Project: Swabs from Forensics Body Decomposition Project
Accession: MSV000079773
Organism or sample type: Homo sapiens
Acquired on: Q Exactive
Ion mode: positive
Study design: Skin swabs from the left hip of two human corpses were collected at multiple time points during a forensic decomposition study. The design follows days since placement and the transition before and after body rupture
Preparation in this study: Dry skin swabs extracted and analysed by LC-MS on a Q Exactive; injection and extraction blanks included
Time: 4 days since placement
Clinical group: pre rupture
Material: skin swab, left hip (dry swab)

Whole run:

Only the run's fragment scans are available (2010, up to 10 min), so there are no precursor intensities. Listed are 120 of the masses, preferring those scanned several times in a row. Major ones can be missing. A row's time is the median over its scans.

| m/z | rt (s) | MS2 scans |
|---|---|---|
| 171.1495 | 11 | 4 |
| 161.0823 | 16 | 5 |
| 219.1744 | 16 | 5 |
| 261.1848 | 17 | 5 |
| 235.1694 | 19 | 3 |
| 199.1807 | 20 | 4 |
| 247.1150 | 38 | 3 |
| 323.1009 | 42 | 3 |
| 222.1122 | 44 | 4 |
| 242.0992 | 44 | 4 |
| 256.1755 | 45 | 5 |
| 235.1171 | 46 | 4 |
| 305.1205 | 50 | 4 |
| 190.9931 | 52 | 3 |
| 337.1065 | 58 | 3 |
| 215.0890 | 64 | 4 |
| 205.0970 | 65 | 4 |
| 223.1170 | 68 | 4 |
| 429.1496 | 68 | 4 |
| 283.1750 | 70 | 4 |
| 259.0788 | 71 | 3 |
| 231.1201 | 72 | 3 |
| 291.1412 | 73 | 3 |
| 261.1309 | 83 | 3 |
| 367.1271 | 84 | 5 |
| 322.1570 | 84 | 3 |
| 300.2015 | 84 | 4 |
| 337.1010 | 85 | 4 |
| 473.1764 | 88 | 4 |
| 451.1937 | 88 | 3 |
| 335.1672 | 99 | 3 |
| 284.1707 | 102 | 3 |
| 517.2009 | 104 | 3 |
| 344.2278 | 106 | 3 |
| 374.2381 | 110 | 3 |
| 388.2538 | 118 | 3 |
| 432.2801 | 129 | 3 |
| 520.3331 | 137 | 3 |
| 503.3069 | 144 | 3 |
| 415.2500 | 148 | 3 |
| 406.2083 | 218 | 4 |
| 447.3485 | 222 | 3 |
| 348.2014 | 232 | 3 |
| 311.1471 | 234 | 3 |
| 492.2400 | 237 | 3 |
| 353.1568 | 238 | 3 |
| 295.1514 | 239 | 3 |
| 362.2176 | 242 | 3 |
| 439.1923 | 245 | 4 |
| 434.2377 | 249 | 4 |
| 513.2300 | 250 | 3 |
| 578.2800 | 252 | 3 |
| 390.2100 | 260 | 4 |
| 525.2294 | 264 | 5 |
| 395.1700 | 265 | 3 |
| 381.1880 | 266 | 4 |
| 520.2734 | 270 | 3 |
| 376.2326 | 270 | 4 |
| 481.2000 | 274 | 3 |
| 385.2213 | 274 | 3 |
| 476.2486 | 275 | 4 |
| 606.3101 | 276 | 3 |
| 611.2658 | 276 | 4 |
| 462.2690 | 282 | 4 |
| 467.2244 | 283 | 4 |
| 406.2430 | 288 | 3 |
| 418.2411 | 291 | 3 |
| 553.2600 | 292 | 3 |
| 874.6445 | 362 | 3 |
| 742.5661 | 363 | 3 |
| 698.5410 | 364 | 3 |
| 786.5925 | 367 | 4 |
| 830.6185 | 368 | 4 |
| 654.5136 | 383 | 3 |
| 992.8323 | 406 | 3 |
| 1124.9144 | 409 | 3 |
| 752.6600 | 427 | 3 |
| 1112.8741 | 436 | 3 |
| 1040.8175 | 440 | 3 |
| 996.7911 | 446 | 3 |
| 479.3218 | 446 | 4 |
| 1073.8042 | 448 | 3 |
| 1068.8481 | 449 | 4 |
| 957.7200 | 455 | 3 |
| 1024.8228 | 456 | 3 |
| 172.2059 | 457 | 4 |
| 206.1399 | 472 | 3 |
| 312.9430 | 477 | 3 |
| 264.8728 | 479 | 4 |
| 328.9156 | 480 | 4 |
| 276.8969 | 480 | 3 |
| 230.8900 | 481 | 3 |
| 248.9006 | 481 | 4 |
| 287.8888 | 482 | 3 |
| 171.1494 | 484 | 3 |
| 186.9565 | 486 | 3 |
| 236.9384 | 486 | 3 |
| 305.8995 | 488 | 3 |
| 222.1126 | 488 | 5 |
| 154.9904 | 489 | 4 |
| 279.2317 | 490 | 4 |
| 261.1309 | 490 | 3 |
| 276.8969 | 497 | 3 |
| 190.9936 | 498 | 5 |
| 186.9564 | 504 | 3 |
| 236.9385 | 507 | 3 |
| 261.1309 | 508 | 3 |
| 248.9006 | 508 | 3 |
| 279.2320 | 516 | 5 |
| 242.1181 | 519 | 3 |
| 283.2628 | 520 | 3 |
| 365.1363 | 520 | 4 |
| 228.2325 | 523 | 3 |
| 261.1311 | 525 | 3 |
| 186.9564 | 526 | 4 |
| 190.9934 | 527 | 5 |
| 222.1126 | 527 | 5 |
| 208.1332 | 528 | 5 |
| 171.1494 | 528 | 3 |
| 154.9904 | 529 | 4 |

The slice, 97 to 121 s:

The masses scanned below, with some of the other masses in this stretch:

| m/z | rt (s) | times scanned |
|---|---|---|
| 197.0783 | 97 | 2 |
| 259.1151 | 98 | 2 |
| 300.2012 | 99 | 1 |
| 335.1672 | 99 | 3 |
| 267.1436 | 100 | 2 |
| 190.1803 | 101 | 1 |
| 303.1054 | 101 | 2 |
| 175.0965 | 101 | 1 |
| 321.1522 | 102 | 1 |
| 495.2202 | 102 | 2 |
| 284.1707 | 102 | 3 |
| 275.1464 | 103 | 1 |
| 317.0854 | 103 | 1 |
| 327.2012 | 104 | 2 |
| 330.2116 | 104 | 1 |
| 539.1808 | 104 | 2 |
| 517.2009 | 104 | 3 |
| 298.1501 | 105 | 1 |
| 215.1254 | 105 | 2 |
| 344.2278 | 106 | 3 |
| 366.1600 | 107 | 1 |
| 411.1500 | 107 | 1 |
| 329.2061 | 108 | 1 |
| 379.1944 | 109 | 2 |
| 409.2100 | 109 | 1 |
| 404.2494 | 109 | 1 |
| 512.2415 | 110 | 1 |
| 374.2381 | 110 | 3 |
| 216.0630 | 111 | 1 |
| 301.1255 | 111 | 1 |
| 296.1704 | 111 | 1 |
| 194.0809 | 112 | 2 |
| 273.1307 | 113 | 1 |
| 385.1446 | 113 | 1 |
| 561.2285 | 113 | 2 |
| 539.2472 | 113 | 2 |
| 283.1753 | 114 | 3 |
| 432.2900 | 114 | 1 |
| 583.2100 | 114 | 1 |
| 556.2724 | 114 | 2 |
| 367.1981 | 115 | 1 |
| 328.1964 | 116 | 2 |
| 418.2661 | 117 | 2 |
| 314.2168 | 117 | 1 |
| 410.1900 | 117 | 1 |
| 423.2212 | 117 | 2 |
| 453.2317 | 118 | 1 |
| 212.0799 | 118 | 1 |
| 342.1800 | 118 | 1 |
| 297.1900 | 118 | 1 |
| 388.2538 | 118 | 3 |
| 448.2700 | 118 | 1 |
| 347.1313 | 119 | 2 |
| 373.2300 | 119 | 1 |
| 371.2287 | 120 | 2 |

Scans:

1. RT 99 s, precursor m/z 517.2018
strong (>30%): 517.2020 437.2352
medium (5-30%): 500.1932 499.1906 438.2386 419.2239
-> Likely formula C18H39O13P ([M+Na]+, ion C18H39NaO13P+). Confidence 0.89. Likely class: Organic phosphoric acids and derivatives.
Chance of each structure for C18H39O13P [M+Na]+:
O=P(O)(O)OCCOCCOCCOCCOCCOCCOCCOCCOCCO (in silico) (0.16)
not listed (0.84)
Fragment ions:
419.2239 C18H36NaO9+ (H3PO4 lost)
437.2352 C18H38NaO10+ (HPO3 lost)
499.1906 C18H37NaO12P+ (H2O lost)
517.2020 C18H39NaO13P+ precursor

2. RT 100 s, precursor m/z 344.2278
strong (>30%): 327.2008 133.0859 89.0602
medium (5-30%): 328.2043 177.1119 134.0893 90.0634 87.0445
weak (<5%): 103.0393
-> Likely heptaethylene glycol, OCCOCCOCCOCCOCCOCCOCCO (C14H30O8, [M+NH4]+). Confidence 0.82. Likely class: Organooxygen compounds.
Chance of each structure for C14H30O8 [M+NH4]+:
heptaethylene glycol, OCCOCCOCCOCCOCCOCCOCCO (0.82)
not listed (0.18)
Fragment ions:
87.0445 C4H7O2+
89.0602 C4H9O2+ (piece *CCOCCO)
103.0393 C4H7O3+
327.2008 C14H31O8+ (NH3 lost)

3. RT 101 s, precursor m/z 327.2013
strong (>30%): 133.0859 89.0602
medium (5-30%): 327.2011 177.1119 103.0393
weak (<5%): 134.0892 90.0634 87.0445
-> Elutes with scan 2, and together they fit one molecule, C14H30O8, as [M+NH4]+ there and [M+H]+ here. C14H30O8, seen as [M+H]+; assigned to heptaethylene glycol, OCCOCCOCCOCCOCCOCCOCCO. Confidence 0.96. Likely class: Organooxygen compounds.
Chance of each structure for C14H30O8 [M+H]+:
heptaethylene glycol, OCCOCCOCCOCCOCCOCCOCCO (0.96)
not listed (0.04)
Fragment ions:
87.0445 C4H7O2+
89.0602 C4H9O2+ (piece *CCOCCO)
103.0393 C4H7O3+
327.2011 C14H31O8+ precursor

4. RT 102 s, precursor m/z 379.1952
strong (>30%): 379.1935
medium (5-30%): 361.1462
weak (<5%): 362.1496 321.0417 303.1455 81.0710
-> Tentative composition C15H32NaO9+. Another ion of the same compound would help confirm this.

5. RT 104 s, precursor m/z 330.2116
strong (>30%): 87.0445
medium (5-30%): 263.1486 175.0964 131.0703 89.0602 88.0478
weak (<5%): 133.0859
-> Low-mass fragments fit 89.0602 C4H9O2+, 87.0445 C4H7O2+. No formula scored well. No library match.

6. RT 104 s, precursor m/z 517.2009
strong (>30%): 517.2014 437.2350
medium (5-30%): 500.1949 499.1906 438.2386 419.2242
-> Likely formula C18H39O13P ([M+Na]+, ion C18H39NaO13P+). Confidence 0.89. Likely class: Organic phosphoric acids and derivatives.
Chance of each structure for C18H39O13P [M+Na]+:
O=P(O)(O)OCCOCCOCCOCCOCCOCCOCCOCCOCCO (in silico) (0.16)
not listed (0.84)
Fragment ions:
419.2242 C18H36NaO9+ (H3PO4 lost)
437.2350 C18H38NaO10+ (HPO3 lost)
499.1906 C18H37NaO12P+ (H2O lost)
517.2014 C18H39NaO13P+ precursor

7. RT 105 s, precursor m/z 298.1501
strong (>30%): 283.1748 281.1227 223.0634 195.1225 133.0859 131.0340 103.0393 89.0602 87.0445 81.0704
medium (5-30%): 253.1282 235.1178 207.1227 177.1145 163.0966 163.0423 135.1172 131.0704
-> Neutral losses: CH3NO to 253.1282. Ranked ion formulas (unconfirmed): C11H24NO8+ 0.81. Under C11H24NO8+: fragments: 281.1227 C11H21O8+, 253.1282 C10H21O7+, 235.1178 C10H19O6+, 207.1227 C9H19O5+, 195.1225 C8H19O5+, 163.0966 C7H15O4+, 135.1172 C10H15+, 131.0704 C6H11O3+, 131.0340 C5H7O4+, 103.0393 C4H7O3+, 89.0602 C4H9O2+, 87.0445 C4H7O2+, 81.0704 C6H9+. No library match.

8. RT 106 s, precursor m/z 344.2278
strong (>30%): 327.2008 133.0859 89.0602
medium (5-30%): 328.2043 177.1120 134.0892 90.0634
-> Likely heptaethylene glycol, OCCOCCOCCOCCOCCOCCOCCO (C14H30O8, [M+NH4]+). Confidence 0.82. Likely class: Organooxygen compounds.
Chance of each structure for C14H30O8 [M+NH4]+:
heptaethylene glycol, OCCOCCOCCOCCOCCOCCOCCO (0.82)
not listed (0.18)
Fragment ions:
89.0602 C4H9O2+ (piece *CCOCCO)
327.2008 C14H31O8+ (NH3 lost)

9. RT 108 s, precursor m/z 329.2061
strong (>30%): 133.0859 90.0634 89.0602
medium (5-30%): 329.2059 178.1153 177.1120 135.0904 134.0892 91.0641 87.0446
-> Low-mass fragments fit 89.0602 C4H9O2+, 87.0446 C4H7O2+. No formula scored well. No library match.

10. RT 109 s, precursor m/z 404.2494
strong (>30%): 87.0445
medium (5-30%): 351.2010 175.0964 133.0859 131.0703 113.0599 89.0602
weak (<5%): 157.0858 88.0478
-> Low-mass fragments fit 89.0602 C4H9O2+, 87.0445 C4H7O2+. No formula scored well. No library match.

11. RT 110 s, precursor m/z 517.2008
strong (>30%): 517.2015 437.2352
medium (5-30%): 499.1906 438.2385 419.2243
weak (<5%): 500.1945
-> Likely formula C18H39O13P ([M+Na]+, ion C18H39NaO13P+). Confidence 0.89. Likely class: Organic phosphoric acids and derivatives.
Chance of each structure for C18H39O13P [M+Na]+:
O=P(O)(O)OCCOCCOCCOCCOCCOCCOCCOCCOCCO (in silico) (0.16)
not listed (0.84)
Fragment ions:
419.2243 C18H36NaO9+ (H3PO4 lost)
437.2352 C18H38NaO10+ (HPO3 lost)
499.1906 C18H37NaO12P+ (H2O lost)
517.2015 C18H39NaO13P+ precursor

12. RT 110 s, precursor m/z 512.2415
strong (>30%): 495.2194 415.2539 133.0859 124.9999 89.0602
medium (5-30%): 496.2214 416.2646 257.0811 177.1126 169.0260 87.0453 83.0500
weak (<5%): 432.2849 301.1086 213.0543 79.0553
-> Low-mass fragments fit 89.0602 C4H9O2+, 83.0500 C5H7O+. No formula scored well. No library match.

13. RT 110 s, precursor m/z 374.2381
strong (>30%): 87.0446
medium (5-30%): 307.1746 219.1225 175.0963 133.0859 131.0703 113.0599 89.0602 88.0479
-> Tentative composition C15H36NO9+. Confidence 0.66.
Chance of each structure for C15H32O9 [M+NH4]+:
COC(O)COCCOCCOCCOCCOCCOCCO (0.41)
not listed (0.59)
Fragment ions:
87.0446 C4H7O2+
89.0602 C4H9O2+
113.0599 C6H9O2+
131.0703 C6H11O3+
175.0963 C8H15O4+
307.1746 C14H27O7+

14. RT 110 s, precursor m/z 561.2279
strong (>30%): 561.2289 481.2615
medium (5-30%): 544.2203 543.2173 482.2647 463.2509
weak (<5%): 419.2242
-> Likely formula C20H43O14P ([M+Na]+, ion C20H43NaO14P+). Confidence 0.81.
Chance of each structure for C20H43O14P [M+Na]+:
O=P(O)(O)OCCOCCOCCOCCOCCOCCOCCOCCOCCOCCO (in silico) (0.16)
not listed (0.84)
Fragment ions:
419.2242 C18H36NaO9+
463.2509 C20H40NaO10+ (H3PO4 lost)
481.2615 C20H42NaO11+ (HPO3 lost)
543.2173 C20H41NaO13P+ (H2O lost)
561.2289 C20H43NaO14P+ precursor

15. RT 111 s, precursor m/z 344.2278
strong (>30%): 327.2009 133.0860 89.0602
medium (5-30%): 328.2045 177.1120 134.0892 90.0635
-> Likely heptaethylene glycol, OCCOCCOCCOCCOCCOCCOCCO (C14H30O8, [M+NH4]+). Confidence 0.82. Likely class: Organooxygen compounds.
Chance of each structure for C14H30O8 [M+NH4]+:
heptaethylene glycol, OCCOCCOCCOCCOCCOCCOCCO (0.82)
not listed (0.18)
Fragment ions:
89.0602 C4H9O2+ (piece *CCOCCO)
327.2009 C14H31O8+ (NH3 lost)

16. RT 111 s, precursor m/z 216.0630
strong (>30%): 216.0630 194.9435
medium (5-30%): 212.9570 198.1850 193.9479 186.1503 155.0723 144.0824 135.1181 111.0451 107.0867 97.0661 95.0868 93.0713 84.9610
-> Composition C10H11NNaO3+; not identified further. Another ion of the same compound would help confirm this.

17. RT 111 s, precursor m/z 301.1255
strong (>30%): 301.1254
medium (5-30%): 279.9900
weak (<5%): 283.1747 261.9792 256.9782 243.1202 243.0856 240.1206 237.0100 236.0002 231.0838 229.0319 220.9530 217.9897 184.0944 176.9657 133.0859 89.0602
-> Tentative composition C12H22NaO7+. Another ion of the same compound would help confirm this.

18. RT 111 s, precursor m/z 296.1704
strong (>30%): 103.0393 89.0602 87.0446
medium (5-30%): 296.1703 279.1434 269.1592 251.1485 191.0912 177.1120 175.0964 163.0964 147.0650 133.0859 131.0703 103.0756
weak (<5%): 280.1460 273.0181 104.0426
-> [M+NH4]+ of C12H22O7; best candidate, uncertain: 1,4,7,10,13,16-hexaoxacyclooctadecan-2-one, O=C1COCCOCCOCCOCCOCCO1. Confidence 0.65.
Chance of each structure for C12H22O7 [M+NH4]+:
1,4,7,10,13,16-hexaoxacyclooctadecan-2-one, O=C1COCCOCCOCCOCCOCCO1 (0.65)
not listed (0.35)
Fragment ions:
87.0446 C4H7O2+
89.0602 C4H9O2+
103.0393 C4H7O3+
103.0756 C5H11O2+
131.0703 C6H11O3+
147.0650 C6H11O4+
163.0964 C7H15O4+
175.0964 C8H15O4+
191.0912 C8H15O5+
251.1485 C11H23O6+ (CH3NO lost)
269.1592 C11H25O7+ (HCN lost)
279.1434 C12H23O7+ (NH3 lost)
296.1703 C12H26NO7+ precursor

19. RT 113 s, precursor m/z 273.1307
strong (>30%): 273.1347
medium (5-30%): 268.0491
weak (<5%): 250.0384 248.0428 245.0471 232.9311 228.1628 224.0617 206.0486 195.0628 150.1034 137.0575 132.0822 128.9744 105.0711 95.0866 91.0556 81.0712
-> Low-mass fragments fit 105.0711 C8H9+, 95.0866 C7H11+. No formula scored well. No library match.

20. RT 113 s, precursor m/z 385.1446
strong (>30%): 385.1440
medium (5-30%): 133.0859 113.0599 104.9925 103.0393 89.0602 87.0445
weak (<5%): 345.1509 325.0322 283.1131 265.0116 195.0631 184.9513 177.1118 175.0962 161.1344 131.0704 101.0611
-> Low-mass fragments fit 103.0393 C4H7O3+, 89.0602 C4H9O2+, 87.0445 C4H7O2+. Ranked ion formulas (unconfirmed): C13H25N2O11+ 0.25. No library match.

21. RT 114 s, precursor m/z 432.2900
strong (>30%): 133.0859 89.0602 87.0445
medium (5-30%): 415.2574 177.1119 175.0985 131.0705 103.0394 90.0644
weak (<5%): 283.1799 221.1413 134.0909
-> Low-mass fragments fit 103.0394 C4H7O3+, 89.0602 C4H9O2+, 87.0445 C4H7O2+. No formula scored well. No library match.

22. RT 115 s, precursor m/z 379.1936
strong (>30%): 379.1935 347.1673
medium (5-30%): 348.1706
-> Tentative composition C22H24FN4O+. Confidence 0.56.
Fragment ions:
347.1673 C21H20FN4+ (CH4O lost)
379.1935 C22H24FN4O+ precursor

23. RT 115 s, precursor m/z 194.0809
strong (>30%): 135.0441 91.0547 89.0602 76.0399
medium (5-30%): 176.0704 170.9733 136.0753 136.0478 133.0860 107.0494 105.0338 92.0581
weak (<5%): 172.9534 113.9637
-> [M+H]+ of C10H11NO3; best candidate, uncertain: Phenylacetylglycine, O=C(O)CNC(=O)Cc1ccccc1. Confidence 0.68.
Chance of each structure for C10H11NO3 [M+H]+:
Phenylacetylglycine, O=C(O)CNC(=O)Cc1ccccc1 (0.68)
not listed (0.32)
Fragment ions:
76.0399 C2H6NO2+
89.0602 C4H9O2+
91.0547 C7H7+
105.0338 C7H5O+ (C3H7NO2 lost)
107.0494 C7H7O+ (C3H5NO2 lost)
135.0441 C8H7O2+ (C2H5NO lost)
136.0753 C8H10NO+ (C2H2O2 lost)
176.0704 C10H10NO2+ (H2O lost)

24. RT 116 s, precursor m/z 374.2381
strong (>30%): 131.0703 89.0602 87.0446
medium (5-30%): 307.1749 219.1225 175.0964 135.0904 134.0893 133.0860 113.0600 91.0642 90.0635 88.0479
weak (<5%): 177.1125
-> Low-mass fragments fit 89.0602 C4H9O2+, 87.0446 C4H7O2+. Ranked ion formulas (unconfirmed): C19H36NO4S+ 0.09. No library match.

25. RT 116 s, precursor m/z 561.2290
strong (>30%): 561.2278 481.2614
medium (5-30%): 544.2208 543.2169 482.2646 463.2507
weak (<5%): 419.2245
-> Likely formula C20H43O14P ([M+Na]+, ion C20H43NaO14P+). Confidence 0.81.
Chance of each structure for C20H43O14P [M+Na]+:
O=P(O)(O)OCCOCCOCCOCCOCCOCCOCCOCCOCCOCCO (in silico) (0.16)
not listed (0.84)
Fragment ions:
419.2245 C18H36NaO9+
463.2507 C20H40NaO10+ (H3PO4 lost)
481.2614 C20H42NaO11+ (HPO3 lost)
543.2169 C20H41NaO13P+ (H2O lost)
561.2278 C20H43NaO14P+ precursor

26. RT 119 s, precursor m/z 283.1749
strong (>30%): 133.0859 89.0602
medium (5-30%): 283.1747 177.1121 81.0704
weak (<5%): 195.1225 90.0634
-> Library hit: Hexaethylene glycol; C12H26O7; [M+H]+; OCCOCCOCCOCCOCCOCCO. Compound class: Organooxygen compounds.
Fragment ions:
89.0602 C4H9O2+ (piece *CCOCCO)
195.1225 C8H19O5+ (piece *OCCOCCOCCOCCO)
283.1747 C12H27O7+ precursor

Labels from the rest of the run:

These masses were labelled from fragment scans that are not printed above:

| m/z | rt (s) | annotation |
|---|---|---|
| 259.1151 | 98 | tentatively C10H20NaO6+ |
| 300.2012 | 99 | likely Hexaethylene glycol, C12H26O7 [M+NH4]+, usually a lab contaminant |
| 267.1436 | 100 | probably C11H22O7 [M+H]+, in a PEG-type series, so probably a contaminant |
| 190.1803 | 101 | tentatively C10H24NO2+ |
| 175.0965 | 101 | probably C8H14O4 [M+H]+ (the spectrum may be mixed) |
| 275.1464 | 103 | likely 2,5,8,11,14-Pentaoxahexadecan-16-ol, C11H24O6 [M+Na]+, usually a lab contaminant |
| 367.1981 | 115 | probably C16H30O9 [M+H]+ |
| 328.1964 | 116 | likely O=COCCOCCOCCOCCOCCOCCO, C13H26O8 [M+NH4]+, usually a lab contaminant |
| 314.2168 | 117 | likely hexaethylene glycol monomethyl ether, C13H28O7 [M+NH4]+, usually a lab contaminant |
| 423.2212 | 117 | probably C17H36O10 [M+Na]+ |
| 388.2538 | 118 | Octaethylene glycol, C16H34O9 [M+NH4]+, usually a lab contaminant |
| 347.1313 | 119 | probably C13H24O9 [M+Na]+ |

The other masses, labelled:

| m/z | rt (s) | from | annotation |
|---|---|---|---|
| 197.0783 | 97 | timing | probably [M+Na]+ of the molecule that gives 175.0965 (C8H14O4) |
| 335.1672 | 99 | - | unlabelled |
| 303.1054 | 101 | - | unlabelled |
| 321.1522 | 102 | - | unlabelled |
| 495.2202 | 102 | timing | probably [M+H]+ of the molecule that gives 517.2009 (C18H39O13P) |
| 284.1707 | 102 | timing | probably [M+NH4]+ of the molecule that gives 267.1436 (C11H22O7), in a PEG-type series, so probably a contaminant |
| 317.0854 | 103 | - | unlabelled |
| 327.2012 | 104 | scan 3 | heptaethylene glycol, C14H30O8 [M+H]+, usually a lab contaminant |
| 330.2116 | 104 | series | probably an ethoxylated polymer, in a series 44.026 Da apart in neutral mass |
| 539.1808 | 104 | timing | probably [M+2Na-H]+ of the molecule that gives 517.2009 (C18H39O13P) |
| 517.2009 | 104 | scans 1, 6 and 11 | probably C18H39O13P [M+Na]+ |
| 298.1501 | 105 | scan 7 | unlabelled |
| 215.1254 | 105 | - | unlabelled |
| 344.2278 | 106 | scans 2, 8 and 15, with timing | probably [M+NH4]+ of the molecule that gives 327.2012 (heptaethylene glycol), usually a lab contaminant |
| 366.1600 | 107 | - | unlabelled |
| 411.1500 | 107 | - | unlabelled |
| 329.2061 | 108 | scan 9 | unlabelled |
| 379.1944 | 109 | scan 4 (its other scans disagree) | tentatively C15H32NaO9+ |
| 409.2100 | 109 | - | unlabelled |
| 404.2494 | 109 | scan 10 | unlabelled |
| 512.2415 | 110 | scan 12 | unlabelled |
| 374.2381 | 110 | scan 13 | tentatively C15H36NO9+, in a PEG-type series, so probably a contaminant |
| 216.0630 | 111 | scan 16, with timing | probably [M+Na]+ of the molecule that gives 194.0809 (tentatively Phenylacetylglycine) |
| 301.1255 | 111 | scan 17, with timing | probably [M+Na]+ of the molecule that gives 296.1704 (tentatively 1,4,7,10,13,16-hexaoxacyclooctadecan-2-one), usually a lab contaminant |
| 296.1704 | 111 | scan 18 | tentatively 1,4,7,10,13,16-hexaoxacyclooctadecan-2-one, C12H22O7 [M+NH4]+, usually a lab contaminant |
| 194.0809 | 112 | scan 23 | tentatively Phenylacetylglycine, C10H11NO3 [M+H]+ |
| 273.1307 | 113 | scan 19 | unlabelled |
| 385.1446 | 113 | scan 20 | unlabelled |
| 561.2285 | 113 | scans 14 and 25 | probably C20H43O14P [M+Na]+ |
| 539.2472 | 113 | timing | probably [M+H]+ of the molecule that gives 561.2285 (C20H43O14P) |
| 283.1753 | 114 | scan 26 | putatively Hexaethylene glycol, C12H26O7 [M+H]+, usually a lab contaminant |
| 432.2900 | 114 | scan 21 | unlabelled |
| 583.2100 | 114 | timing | probably [M+2Na-H]+ of the molecule that gives 561.2285 (C20H43O14P) |
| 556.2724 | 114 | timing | probably [M+NH4]+ of the molecule that gives 561.2285 (C20H43O14P) |
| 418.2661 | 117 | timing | probably [M+NH4]+ of the molecule that gives 423.2212 (C17H36O10) |
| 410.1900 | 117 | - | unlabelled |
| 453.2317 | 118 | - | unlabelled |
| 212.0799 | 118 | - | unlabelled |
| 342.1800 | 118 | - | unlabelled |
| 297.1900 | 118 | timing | probably [M+H]+ of the molecule that gives 314.2168 (likely hexaethylene glycol monomethyl ether), usually a lab contaminant |
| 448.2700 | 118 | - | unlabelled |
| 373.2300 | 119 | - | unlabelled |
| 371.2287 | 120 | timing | probably [M+H]+ of the molecule that gives 388.2538 (Octaethylene glycol), usually a lab contaminant |

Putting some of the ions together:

- At 100 s, 2 masses probably come from one molecule, C11H22O7, in a PEG-type series, so probably a contaminant: 267.1436 [M+H]+ and 284.1707 [M+NH4]+.
- At 101 s, 2 masses probably come from one molecule, C8H14O4: 175.0965 [M+H]+ and 197.0783 [M+Na]+.
- At 104 s, 2 masses probably come from one molecule, heptaethylene glycol (C14H30O8), usually a lab contaminant: 327.2012 [M+H]+ and 344.2278 [M+NH4]+.
- At 104 s, 3 masses probably come from one molecule, C18H39O13P: 517.2009 [M+Na]+, 495.2202 [M+H]+ and 539.1808 [M+2Na-H]+.
- At 111 s, 2 masses probably come from one molecule, tentatively 1,4,7,10,13,16-hexaoxacyclooctadecan-2-one (C12H22O7), usually a lab contaminant: 296.1704 [M+NH4]+ and 301.1255 [M+Na]+.
- At 112 s, 2 masses probably come from one molecule, tentatively Phenylacetylglycine (C10H11NO3): 194.0809 [M+H]+ and 216.0630 [M+Na]+.
- At 113 s, 4 masses probably come from one molecule, C20H43O14P: 561.2285 [M+Na]+, 539.2472 [M+H]+, 556.2724 [M+NH4]+ and 583.2100 [M+2Na-H]+.
- At 117 s, 2 masses probably come from one molecule, likely hexaethylene glycol monomethyl ether (C13H28O7), usually a lab contaminant: 314.2168 [M+NH4]+ and 297.1900 [M+H]+.
- At 117 s, 2 masses probably come from one molecule, C17H36O10: 423.2212 [M+Na]+ and 418.2661 [M+NH4]+.
- At 118 s, 2 masses probably come from one molecule, Octaethylene glycol (C16H34O9), usually a lab contaminant: 388.2538 [M+NH4]+ and 371.2287 [M+H]+.